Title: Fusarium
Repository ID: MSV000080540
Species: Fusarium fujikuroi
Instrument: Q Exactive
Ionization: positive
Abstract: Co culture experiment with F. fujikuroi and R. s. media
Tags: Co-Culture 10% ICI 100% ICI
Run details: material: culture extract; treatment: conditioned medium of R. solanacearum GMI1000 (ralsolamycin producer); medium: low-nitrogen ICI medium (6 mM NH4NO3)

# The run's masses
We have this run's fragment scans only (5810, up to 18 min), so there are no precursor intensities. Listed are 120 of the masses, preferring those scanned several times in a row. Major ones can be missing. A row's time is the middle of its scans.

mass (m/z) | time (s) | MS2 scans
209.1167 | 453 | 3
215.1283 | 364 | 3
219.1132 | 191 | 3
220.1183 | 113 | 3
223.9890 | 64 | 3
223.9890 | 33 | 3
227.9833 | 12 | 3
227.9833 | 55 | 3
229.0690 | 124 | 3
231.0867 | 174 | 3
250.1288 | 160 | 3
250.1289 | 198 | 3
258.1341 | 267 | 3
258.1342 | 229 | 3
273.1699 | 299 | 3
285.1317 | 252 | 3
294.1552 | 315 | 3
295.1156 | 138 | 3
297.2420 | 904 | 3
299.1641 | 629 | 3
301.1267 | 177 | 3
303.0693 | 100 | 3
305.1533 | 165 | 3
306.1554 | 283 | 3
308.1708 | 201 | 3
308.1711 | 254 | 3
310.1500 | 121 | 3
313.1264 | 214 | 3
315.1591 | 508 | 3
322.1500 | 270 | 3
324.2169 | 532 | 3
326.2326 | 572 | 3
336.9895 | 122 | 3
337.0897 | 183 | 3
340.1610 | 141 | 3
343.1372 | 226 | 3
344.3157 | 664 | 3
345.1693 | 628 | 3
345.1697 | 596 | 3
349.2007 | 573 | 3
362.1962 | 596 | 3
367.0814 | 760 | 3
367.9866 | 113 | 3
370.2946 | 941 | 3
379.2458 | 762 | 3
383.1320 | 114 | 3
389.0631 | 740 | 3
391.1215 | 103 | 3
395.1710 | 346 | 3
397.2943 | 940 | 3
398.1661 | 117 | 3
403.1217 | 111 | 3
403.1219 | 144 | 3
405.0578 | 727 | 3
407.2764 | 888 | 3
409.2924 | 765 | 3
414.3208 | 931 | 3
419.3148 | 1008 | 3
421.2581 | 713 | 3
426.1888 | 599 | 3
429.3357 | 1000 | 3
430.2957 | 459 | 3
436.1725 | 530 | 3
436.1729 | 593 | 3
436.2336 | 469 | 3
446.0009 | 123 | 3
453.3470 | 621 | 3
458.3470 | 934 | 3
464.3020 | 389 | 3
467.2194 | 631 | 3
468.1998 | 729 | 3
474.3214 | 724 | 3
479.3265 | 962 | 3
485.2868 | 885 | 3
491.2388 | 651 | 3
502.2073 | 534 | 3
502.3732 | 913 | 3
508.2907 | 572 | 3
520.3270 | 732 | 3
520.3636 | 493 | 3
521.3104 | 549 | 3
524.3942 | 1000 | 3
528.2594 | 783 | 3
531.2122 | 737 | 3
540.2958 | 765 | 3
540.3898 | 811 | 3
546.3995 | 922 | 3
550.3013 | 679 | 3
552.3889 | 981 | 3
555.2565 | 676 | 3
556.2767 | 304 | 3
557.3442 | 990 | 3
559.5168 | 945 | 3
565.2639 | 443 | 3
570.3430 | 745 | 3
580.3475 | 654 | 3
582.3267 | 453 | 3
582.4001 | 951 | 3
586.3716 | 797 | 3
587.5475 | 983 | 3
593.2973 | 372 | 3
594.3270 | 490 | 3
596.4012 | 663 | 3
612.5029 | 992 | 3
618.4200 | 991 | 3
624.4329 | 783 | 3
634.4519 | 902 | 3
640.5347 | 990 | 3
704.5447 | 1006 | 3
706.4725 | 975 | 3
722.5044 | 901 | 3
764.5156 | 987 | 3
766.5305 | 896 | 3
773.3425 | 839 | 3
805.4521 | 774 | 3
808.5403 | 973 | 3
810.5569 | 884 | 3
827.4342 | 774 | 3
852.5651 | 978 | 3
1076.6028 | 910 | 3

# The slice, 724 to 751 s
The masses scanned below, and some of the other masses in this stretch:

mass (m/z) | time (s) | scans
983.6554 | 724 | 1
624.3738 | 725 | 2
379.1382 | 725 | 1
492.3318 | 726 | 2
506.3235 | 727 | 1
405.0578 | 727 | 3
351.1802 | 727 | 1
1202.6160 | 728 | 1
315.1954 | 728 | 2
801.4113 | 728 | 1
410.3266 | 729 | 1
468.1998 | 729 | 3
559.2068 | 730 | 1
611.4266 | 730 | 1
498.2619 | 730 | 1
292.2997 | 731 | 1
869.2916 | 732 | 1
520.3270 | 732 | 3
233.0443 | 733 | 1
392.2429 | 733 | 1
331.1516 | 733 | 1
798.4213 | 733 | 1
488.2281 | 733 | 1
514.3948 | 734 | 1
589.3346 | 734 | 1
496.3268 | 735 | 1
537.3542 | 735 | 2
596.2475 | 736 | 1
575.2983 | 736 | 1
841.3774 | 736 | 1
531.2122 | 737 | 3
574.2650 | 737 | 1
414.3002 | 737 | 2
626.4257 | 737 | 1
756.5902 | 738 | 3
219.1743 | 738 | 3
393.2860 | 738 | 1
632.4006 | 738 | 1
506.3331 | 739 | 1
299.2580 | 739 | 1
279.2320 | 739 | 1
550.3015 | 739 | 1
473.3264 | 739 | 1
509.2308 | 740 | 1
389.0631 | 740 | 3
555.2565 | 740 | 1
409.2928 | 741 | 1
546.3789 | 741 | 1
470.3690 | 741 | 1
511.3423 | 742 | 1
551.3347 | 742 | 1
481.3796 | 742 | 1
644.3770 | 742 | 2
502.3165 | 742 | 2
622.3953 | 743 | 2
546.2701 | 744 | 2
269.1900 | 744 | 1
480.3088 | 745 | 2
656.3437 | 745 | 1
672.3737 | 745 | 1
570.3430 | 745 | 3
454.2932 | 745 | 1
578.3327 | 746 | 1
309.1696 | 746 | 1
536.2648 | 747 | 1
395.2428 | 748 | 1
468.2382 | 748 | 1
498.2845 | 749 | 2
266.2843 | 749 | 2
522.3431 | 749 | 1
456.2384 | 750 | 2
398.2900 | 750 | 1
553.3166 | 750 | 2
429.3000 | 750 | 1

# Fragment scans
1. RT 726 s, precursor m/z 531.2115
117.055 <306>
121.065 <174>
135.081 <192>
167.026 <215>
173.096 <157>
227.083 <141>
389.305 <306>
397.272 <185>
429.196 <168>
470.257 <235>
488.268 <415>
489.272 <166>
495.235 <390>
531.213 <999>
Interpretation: C27H37ClNaO7+; most likely C27H37ClO7 as [M+Na]+. No structure assigned. Another ion of the same compound would help confirm this.
Assigned peaks:
117.055 C5H9O3+
167.026 C9H8ClO+
173.096 C12H13O+
495.235 C27H36NaO7+ loss of HCl
531.213 precursor

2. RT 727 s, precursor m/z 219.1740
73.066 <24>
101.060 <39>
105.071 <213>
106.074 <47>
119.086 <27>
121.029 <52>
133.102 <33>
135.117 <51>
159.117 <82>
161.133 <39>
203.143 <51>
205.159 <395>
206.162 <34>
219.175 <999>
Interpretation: The ion is C15H23O+.
Assigned peaks:
73.066 C4H9O+
105.071 C8H9+
119.086 C9H11+
133.102 C10H13+ loss of C5H10O
135.117 C10H15+ loss of C5H8O
159.117 C12H15+ loss of C3H8O
161.133 C12H17+ loss of C3H6O
203.143 C14H19O+ loss of CH4
205.159 C14H21O+ loss of CH2
219.175 precursor

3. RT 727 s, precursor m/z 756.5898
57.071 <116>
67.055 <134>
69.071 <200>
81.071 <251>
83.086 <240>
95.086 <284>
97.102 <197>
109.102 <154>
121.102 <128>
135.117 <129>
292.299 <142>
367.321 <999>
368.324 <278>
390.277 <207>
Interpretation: The ion is C43H83NO7P+.
Assigned peaks:
57.071 C4H9+
67.055 C5H7+
69.071 C5H9+
81.071 C6H9+
83.086 C6H11+
95.086 C7H11+
97.102 C7H13+
109.102 C8H13+
121.102 C9H13+
135.117 C10H15+
292.299 C20H38N+
367.321 C23H43O3+
390.277 C20H41NO4P+

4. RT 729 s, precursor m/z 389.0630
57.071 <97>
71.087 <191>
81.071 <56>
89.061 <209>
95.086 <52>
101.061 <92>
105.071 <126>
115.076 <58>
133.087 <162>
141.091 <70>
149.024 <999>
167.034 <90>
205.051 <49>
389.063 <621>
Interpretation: C17H18KO8+; most likely C17H18O8 as [M+K]+. No structure assigned. This scan alone may not settle the call.
Assigned peaks:
57.071 C4H9+
71.087 C5H11+
81.071 C6H9+
89.061 C4H9O2+
95.086 C7H11+
101.061 C5H9O2+
105.071 C8H9+
115.076 C6H11O2+
133.087 C6H13O3+
141.091 C8H13O2+
149.024 C8H5O3+
167.034 C8H7O4+
205.051 C11H9O4+
389.063 precursor

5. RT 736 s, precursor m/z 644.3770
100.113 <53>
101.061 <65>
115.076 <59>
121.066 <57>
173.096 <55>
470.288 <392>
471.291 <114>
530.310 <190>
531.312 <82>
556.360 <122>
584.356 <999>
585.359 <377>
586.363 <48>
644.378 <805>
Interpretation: Ion formula probably C34H55NNaO9+.
Assigned peaks:
100.113 C6H14N+
101.061 C5H9O2+
115.076 C6H11O2+
173.096 C12H13O+
470.288 C26H41NNaO5+
584.356 C32H51NNaO7+ loss of C2H4O2
644.378 precursor

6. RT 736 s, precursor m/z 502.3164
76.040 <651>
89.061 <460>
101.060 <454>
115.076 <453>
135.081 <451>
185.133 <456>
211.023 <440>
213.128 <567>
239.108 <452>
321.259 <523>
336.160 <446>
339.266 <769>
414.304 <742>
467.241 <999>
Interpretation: Ion formula probably C29H44NO6+. Another ion of the same compound would help confirm this.
Assigned peaks:
76.040 C2H6NO2+
101.060 C5H9O2+
115.076 C6H11O2+
185.133 C14H17+
211.023 C9H7O6+
213.128 C15H17O+
239.108 C16H15O2+
321.259 C24H33+
336.160 C18H24O6+•

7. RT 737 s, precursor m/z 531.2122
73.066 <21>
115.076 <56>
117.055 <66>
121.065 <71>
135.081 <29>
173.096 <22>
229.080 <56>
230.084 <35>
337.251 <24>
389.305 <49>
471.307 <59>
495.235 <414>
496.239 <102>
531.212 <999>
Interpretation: C27H37ClNaO7+; most likely C27H37ClO7 as [M+Na]+. No structure assigned. Another ion of the same compound would help confirm this.
Assigned peaks:
73.066 C4H9O+
115.076 C6H11O2+
117.055 C5H9O3+
173.096 C12H13O+
337.251 C22H34NaO+
495.235 C27H36NaO7+ loss of HCl
531.212 precursor

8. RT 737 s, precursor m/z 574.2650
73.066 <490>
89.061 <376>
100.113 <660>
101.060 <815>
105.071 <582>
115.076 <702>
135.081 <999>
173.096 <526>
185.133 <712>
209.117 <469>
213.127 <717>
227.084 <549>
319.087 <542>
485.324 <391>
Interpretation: C30H40NO10+; most likely C30H39NO10 as [M+H]+. No structure assigned. This scan alone may not settle the call.
Assigned peaks:
73.066 C4H9O+
89.061 C4H9O2+
100.113 C6H14N+
101.060 C5H9O2+
105.071 C8H9+
115.076 C6H11O2+
173.096 C12H13O+
185.133 C14H17+
209.117 C12H17O3+
213.127 C15H17O+

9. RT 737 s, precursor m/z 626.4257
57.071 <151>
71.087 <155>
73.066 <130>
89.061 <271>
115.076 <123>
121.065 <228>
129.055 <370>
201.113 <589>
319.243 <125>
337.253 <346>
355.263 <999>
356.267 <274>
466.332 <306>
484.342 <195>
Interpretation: Low-mass fragments fit 129.055 C6H9O3+, 89.061 C4H9O2+, 73.066 C4H9O+, 71.087 C5H11+. Often a marker: 89.061 (polyethylene glycol unit); isomers are possible. No formula scored well. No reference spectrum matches.

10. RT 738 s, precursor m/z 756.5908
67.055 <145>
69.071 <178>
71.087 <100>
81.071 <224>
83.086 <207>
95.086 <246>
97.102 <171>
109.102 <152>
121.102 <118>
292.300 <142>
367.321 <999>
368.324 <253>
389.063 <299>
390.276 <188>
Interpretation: C43H83NO7P+; most likely C43H82NO7P as [M+H]+. No structure assigned.
Assigned peaks:
67.055 C5H7+
69.071 C5H9+
71.087 C5H11+
81.071 C6H9+
83.086 C6H11+
95.086 C7H11+
97.102 C7H13+
109.102 C8H13+
121.102 C9H13+
292.300 C20H38N+
367.321 C23H43O3+
390.276 C20H41NO4P+

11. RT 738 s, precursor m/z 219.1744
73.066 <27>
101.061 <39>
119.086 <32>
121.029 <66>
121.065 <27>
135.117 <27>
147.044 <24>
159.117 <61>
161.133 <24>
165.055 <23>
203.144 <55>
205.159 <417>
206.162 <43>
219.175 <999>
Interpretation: The ion is C15H23O+.
Assigned peaks:
73.066 C4H9O+
119.086 C9H11+
135.117 C10H15+ loss of C5H8O
159.117 C12H15+ loss of C3H8O
161.133 C12H17+ loss of C3H6O
203.144 C14H19O+ loss of CH4
205.159 C14H21O+ loss of CH2
219.175 precursor
Possible structures for C15H24O2 [M+H-H2O]+ (probability):
2,6-di-tert-butyl-4-methoxyphenol, COc1cc(C(C)(C)C)c(O)c(C(C)(C)C)c1: 12%
3,5-Di-tert-butyl-4-hydroxybenzyl alcohol, CC(C)(C)c1cc(CO)cc(C(C)(C)C)c1O: 10%
something else: 78%

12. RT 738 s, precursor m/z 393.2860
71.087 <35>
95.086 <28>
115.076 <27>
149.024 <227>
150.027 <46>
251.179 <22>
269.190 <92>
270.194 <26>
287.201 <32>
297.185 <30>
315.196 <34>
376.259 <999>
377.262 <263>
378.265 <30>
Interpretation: Ion formula probably C21H37N4O3+.
Assigned peaks:
149.024 C8H5O3+
269.190 C19H25O+
376.259 C21H34N3O3+ loss of NH3
Possible structures for C21H33N3O3 [M+NH4]+ (probability):
CC(C)(C)C(=O)Nc1cc(NC(=O)C(C)(C)C)cc(NC(=O)C(C)(C)C)c1: 25%
something else: 75%

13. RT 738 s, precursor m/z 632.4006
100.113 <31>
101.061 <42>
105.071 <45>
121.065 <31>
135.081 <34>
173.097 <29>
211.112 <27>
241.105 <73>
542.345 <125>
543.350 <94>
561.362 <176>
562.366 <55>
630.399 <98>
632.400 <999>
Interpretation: Low-mass fragments fit 105.071 C8H9+, 101.061 C5H9O2+, 100.113 C6H14N+. No formula scored well. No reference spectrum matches.

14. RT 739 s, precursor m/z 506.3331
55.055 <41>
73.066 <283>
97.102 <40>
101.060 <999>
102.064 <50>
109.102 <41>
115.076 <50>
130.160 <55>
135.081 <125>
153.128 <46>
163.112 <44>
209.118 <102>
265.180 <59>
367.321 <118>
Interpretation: Low-mass fragments fit 130.160 C8H20N+, 115.076 C6H11O2+, 101.060 C5H9O2+, 73.066 C4H9O+. Formula candidates: C25H48NO9+, score 0.43. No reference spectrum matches.

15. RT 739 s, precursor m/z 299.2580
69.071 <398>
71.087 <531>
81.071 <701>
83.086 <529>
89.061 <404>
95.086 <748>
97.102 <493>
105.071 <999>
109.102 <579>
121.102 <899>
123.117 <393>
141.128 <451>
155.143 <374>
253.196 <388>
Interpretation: C18H35O3+; most likely C18H34O3 as [M+H]+. No structure assigned.
Assigned peaks:
69.071 C5H9+
71.087 C5H11+
81.071 C6H9+
83.086 C6H11+
95.086 C7H11+
97.102 C7H13+
105.071 C8H9+
109.102 C8H13+
121.102 C9H13+
123.117 C9H15+
141.128 C9H17O+
155.143 C10H19O+

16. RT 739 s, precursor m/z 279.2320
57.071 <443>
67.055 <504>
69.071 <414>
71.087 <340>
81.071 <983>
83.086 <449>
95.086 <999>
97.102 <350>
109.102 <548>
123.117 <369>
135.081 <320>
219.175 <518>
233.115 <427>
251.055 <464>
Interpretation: The ion is C18H31O2+.
Assigned peaks:
57.071 C4H9+
67.055 C5H7+
69.071 C5H9+
71.087 C5H11+
81.071 C6H9+
83.086 C6H11+
95.086 C7H11+
97.102 C7H13+
109.102 C8H13+
123.117 C9H15+
219.175 C15H23O+ loss of C3H8O

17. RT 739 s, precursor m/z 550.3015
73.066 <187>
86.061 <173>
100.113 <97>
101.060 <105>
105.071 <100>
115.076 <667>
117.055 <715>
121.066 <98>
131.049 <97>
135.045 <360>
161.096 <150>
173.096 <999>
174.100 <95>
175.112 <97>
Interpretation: Ion formula probably C29H44NO9+.
Assigned peaks:
73.066 C4H9O+
101.060 C5H9O2+
105.071 C8H9+
115.076 C6H11O2+
117.055 C5H9O3+
131.049 C9H7O+
135.045 C8H7O2+
161.096 C11H13O+
173.096 C12H13O+
175.112 C12H15O+

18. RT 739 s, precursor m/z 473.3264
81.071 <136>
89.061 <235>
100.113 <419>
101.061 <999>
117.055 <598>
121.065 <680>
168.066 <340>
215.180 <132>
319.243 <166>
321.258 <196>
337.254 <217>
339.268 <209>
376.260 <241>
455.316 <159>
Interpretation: Precursor loses H2O to 455.316. Low-mass fragments fit 117.055 C5H9O3+, 101.061 C5H9O2+, 100.113 C6H14N+, 89.061 C4H9O2+, 81.071 C6H9+. Often a marker: 89.061 (polyethylene glycol unit); isomers are possible. No formula scored well. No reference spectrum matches.

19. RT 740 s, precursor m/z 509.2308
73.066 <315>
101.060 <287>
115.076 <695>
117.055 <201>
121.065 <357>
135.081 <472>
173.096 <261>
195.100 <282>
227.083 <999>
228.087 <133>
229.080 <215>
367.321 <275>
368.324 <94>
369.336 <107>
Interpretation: This mass peaks at the same time as that of scan 1, and the two masses fit one molecule, C27H37ClO7, as [M+Na]+ there and [M+H]+ here. That would make the ion C27H38ClO7+.
Assigned peaks:
73.066 C4H9O+
101.060 C5H9O2+
115.076 C6H11O2+
117.055 C5H9O3+
173.096 C12H13O+
227.083 C12H16ClO2+

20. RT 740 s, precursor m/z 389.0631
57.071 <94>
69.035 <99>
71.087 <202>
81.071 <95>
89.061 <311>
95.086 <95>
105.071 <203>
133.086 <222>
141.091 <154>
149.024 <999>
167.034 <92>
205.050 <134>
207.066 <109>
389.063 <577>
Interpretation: C17H18KO8+; most likely C17H18O8 as [M+K]+. No structure assigned. This scan alone may not settle the call.
Assigned peaks:
57.071 C4H9+
69.035 C4H5O+
71.087 C5H11+
81.071 C6H9+
89.061 C4H9O2+
95.086 C7H11+
105.071 C8H9+
133.086 C6H13O3+
141.091 C8H13O2+
149.024 C8H5O3+
167.034 C8H7O4+
205.050 C11H9O4+
207.066 C11H11O4+
389.063 precursor

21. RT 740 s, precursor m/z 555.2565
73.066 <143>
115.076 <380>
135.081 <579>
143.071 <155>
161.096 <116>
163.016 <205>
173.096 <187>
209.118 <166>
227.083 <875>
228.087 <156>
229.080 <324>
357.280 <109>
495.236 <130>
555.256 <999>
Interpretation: Precursor loses C2H4O2 to 495.236. Low-mass fragments fit 115.076 C6H11O2+, 73.066 C4H9O+. No formula scored well. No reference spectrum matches.

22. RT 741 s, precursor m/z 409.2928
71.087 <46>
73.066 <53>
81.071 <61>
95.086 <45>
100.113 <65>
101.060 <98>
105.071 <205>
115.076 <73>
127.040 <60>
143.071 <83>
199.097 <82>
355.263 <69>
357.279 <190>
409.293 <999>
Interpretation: Precursor loses 3 H2O to 355.263. Low-mass fragments fit 127.040 C6H7O3+, 115.076 C6H11O2+, 105.071 C8H9+, 101.060 C5H9O2+, 100.113 C6H14N+, 95.086 C7H11+, 81.071 C6H9+, 73.066 C4H9O+, 71.087 C5H11+. No formula scored well. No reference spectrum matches.

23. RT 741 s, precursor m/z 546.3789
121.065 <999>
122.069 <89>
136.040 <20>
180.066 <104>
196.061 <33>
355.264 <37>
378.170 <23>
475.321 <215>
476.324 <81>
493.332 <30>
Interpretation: [M+NH4]+ of C32H48O6; a weak lead is COc1ccc(COC(=O)CCC(C)C2CCC3C4C(O)CC5CC(O)CCC5(C)C4CC(O)C23C)cc1 or something close to it. Likely class: Steroids and steroid derivatives.
Assigned peaks:
180.066 C9H10NO3+
475.321 C32H43O3+
Possible structures for C32H48O6 [M+NH4]+ (probability):
COc1ccc(COC(=O)CCC(C)C2CCC3C4C(O)CC5CC(O)CCC5(C)C4CC(O)C23C)cc1: 12%
something else: 88%

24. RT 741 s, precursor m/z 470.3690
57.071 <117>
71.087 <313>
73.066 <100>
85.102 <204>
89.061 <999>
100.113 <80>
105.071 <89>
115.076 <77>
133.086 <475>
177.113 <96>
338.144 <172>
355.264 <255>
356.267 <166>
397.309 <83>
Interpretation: [M+NH4]+ of C23H48O8; a weak lead is CCCCCCCCCOCCOCCOCCOCCOCCOCCOCCO or something close to it.
Assigned peaks:
57.071 C4H9+
71.087 C5H11+
73.066 C4H9O+
85.102 C6H13+
89.061 C4H9O2+
105.071 C8H9+
115.076 C6H11O2+
133.086 C6H13O3+
177.113 C8H17O4+
Possible structures for C23H48O8 [M+NH4]+ (probability):
CCCCCCCCCOCCOCCOCCOCCOCCOCCOCCO: 16%
something else: 84%

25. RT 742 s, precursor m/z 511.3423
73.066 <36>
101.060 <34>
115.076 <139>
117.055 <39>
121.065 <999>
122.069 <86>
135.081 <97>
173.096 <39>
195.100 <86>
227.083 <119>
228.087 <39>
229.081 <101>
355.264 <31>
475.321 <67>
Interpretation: C32H47O5+; most likely C32H46O5 as [M+H]+. No structure assigned. Likely class: Steroids and steroid derivatives.
Assigned peaks:
115.076 C6H11O2+
475.321 C32H43O3+ loss of 2 H2O

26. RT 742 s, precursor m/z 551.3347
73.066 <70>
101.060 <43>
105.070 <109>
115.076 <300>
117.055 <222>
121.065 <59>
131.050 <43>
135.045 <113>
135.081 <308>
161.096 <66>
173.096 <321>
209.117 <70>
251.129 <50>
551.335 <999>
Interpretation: Elutes with scan 23, and the two masses fit one molecule, C32H48O6, as [M+NH4]+ there and [M+Na]+ here. That would make the ion C32H48NaO6+.
Assigned peaks:
73.066 C4H9O+
101.060 C5H9O2+
105.070 C8H9+
115.076 C6H11O2+
117.055 C5H9O3+
131.050 C9H7O+
135.045 C8H7O2+
161.096 C11H13O+
173.096 C12H13O+
209.117 C12H17O3+
251.129 C14H19O4+
551.335 precursor

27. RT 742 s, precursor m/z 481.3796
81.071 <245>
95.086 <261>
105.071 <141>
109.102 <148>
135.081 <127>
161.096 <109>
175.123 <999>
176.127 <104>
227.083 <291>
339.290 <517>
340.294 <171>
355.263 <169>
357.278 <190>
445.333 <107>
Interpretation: Low-mass fragments fit 109.102 C8H13+, 105.071 C8H9+, 95.086 C7H11+, 81.071 C6H9+. No formula scored well. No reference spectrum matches.

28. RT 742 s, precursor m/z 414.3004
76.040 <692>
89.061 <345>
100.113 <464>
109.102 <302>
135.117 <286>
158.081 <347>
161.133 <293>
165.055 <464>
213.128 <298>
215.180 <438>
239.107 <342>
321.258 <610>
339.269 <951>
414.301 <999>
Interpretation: The ion is C26H40NO3+.
Assigned peaks:
76.040 C2H6NO2+
100.113 C6H14N+
109.102 C8H13+
135.117 C10H15+
158.081 C7H12NO3+
161.133 C12H17+
165.055 C9H9O3+
213.128 C15H17O+
215.180 C16H23+
321.258 C24H33+ loss of C2H7NO3
339.269 C24H35O+ loss of C2H5NO2
414.301 precursor

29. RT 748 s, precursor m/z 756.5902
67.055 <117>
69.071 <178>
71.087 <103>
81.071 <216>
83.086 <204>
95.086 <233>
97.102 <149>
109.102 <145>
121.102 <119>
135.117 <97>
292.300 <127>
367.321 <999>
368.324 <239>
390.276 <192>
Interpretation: C43H83NO7P+; most likely C43H82NO7P as [M+H]+. No structure assigned. Likely class: Glycerophospholipids.
Assigned peaks:
67.055 C5H7+
69.071 C5H9+
71.087 C5H11+
81.071 C6H9+
83.086 C6H11+
95.086 C7H11+
97.102 C7H13+
109.102 C8H13+
121.102 C9H13+
135.117 C10H15+
292.300 C20H38N+
367.321 C23H43O3+
390.276 C20H41NO4P+

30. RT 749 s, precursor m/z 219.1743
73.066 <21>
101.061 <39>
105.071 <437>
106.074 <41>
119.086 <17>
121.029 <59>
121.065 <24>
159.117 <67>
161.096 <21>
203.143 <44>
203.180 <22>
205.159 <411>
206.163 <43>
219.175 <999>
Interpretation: The ion is C15H23O+.
Assigned peaks:
73.066 C4H9O+
105.071 C8H9+
159.117 C12H15+ loss of C3H8O
161.096 C11H13O+ loss of C4H10
203.143 C14H19O+ loss of CH4
205.159 C14H21O+ loss of CH2
219.175 precursor
Possible structures for C15H24O2 [M+H-H2O]+ (probability):
2,6-di-tert-butyl-4-methoxyphenol, COc1cc(C(C)(C)C)c(O)c(C(C)(C)C)c1: 12%
3,5-Di-tert-butyl-4-hydroxybenzyl alcohol, CC(C)(C)c1cc(CO)cc(C(C)(C)C)c1O: 10%
something else: 78%

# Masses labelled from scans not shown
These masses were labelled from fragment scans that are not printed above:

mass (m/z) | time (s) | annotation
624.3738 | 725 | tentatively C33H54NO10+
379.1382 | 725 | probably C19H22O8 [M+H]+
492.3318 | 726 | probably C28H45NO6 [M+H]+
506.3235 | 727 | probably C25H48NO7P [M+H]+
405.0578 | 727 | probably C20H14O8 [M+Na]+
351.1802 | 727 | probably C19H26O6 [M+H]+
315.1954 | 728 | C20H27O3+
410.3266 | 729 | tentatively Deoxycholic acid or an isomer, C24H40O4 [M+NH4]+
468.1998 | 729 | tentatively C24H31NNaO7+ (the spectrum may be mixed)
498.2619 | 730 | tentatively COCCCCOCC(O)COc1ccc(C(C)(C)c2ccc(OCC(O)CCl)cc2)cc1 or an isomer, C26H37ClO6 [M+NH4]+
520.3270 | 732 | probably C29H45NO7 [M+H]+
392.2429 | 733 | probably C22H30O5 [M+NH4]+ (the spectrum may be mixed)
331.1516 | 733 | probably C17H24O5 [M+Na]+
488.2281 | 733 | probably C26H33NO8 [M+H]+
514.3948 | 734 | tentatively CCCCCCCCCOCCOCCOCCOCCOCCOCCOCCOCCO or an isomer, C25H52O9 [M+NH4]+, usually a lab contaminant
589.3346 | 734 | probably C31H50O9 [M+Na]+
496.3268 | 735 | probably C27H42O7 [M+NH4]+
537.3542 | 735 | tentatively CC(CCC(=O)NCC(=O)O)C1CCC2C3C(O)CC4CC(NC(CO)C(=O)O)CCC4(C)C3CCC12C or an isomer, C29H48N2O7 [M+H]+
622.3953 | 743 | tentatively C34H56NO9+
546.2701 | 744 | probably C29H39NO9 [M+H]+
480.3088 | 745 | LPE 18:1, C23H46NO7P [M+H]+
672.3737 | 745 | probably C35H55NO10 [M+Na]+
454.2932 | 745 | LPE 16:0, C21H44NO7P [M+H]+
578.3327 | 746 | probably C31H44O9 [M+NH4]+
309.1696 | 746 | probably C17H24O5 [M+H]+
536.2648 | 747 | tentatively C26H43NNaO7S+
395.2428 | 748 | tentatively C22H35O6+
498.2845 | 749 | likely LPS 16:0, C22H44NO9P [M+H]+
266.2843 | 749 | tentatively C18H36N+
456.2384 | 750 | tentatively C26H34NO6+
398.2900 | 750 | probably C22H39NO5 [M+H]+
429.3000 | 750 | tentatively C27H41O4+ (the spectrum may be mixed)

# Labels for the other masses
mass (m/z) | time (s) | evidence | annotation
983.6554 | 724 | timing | probably [2M+H]+ of the molecule that gives 492.3318 (C28H45NO6)
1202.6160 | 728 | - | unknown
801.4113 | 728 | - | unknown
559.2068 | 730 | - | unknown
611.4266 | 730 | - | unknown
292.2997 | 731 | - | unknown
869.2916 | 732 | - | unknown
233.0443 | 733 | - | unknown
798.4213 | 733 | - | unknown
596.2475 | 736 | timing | probably [M+Na]+ of the molecule that gives 574.2650 (C30H39NO10)
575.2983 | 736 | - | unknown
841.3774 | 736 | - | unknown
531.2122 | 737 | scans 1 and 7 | probably C27H37ClO7 [M+Na]+
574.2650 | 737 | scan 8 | probably C30H39NO10 [M+H]+
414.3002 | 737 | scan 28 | C26H40NO3+
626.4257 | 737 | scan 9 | unknown
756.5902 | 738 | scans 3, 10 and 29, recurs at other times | probably C43H82NO7P [M+H]+ (perhaps background, or a peak's tail)
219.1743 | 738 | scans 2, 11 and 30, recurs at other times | C15H23O+ (perhaps background, or a peak's tail)
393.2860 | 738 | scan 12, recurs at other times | tentatively C21H37N4O3+ (perhaps background, or a peak's tail)
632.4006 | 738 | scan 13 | unknown
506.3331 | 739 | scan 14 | unknown
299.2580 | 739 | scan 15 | probably C18H34O3 [M+H]+
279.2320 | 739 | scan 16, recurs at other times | C18H31O2+ (perhaps background, or a peak's tail)
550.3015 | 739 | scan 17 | tentatively C29H44NO9+
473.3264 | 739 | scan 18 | unknown
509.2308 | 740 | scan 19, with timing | probably [M+H]+ of the molecule that gives 531.2122 (C27H37ClO7)
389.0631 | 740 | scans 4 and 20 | probably C17H18O8 [M+K]+
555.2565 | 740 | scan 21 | unknown
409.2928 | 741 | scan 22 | unknown
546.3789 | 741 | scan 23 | tentatively COc1ccc(COC(=O)CCC(C)C2CCC3C4C(O)CC5CC(O)CCC5(C)C4CC(O)C23C)cc1 or an isomer, C32H48O6 [M+NH4]+
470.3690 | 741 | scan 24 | tentatively CCCCCCCCCOCCOCCOCCOCCOCCOCCOCCO or an isomer, C23H48O8 [M+NH4]+, usually a lab contaminant
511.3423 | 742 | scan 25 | probably C32H46O5 [M+H]+
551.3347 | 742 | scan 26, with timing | probably [M+Na]+ of the molecule that gives 546.3789 (C32H48O6)
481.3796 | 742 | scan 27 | unknown
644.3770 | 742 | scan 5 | tentatively C34H55NNaO9+
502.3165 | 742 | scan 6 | tentatively C29H44NO6+
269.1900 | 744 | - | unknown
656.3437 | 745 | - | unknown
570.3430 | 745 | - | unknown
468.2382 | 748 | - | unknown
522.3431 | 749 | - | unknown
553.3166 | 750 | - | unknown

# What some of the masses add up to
- At 726 s, 2 masses probably come from one molecule, C28H45NO6: 492.3318 [M+H]+ and 983.6554 [2M+H]+.
- At 737 s, 2 masses probably come from one molecule, C27H37ClO7: 531.2122 [M+Na]+ and 509.2308 [M+H]+.
- At 737 s, 2 masses probably come from one molecule, C30H39NO10: 574.2650 [M+H]+ and 596.2475 [M+Na]+.
- At 741 s, 2 masses probably come from one molecule, tentatively COc1ccc(COC(=O)CCC(C)C2CCC3C4C(O)CC5CC(O)CCC5(C)C4CC(O)C23C)cc1 or an isomer (C32H48O6): 546.3789 [M+NH4]+ and 551.3347 [M+Na]+.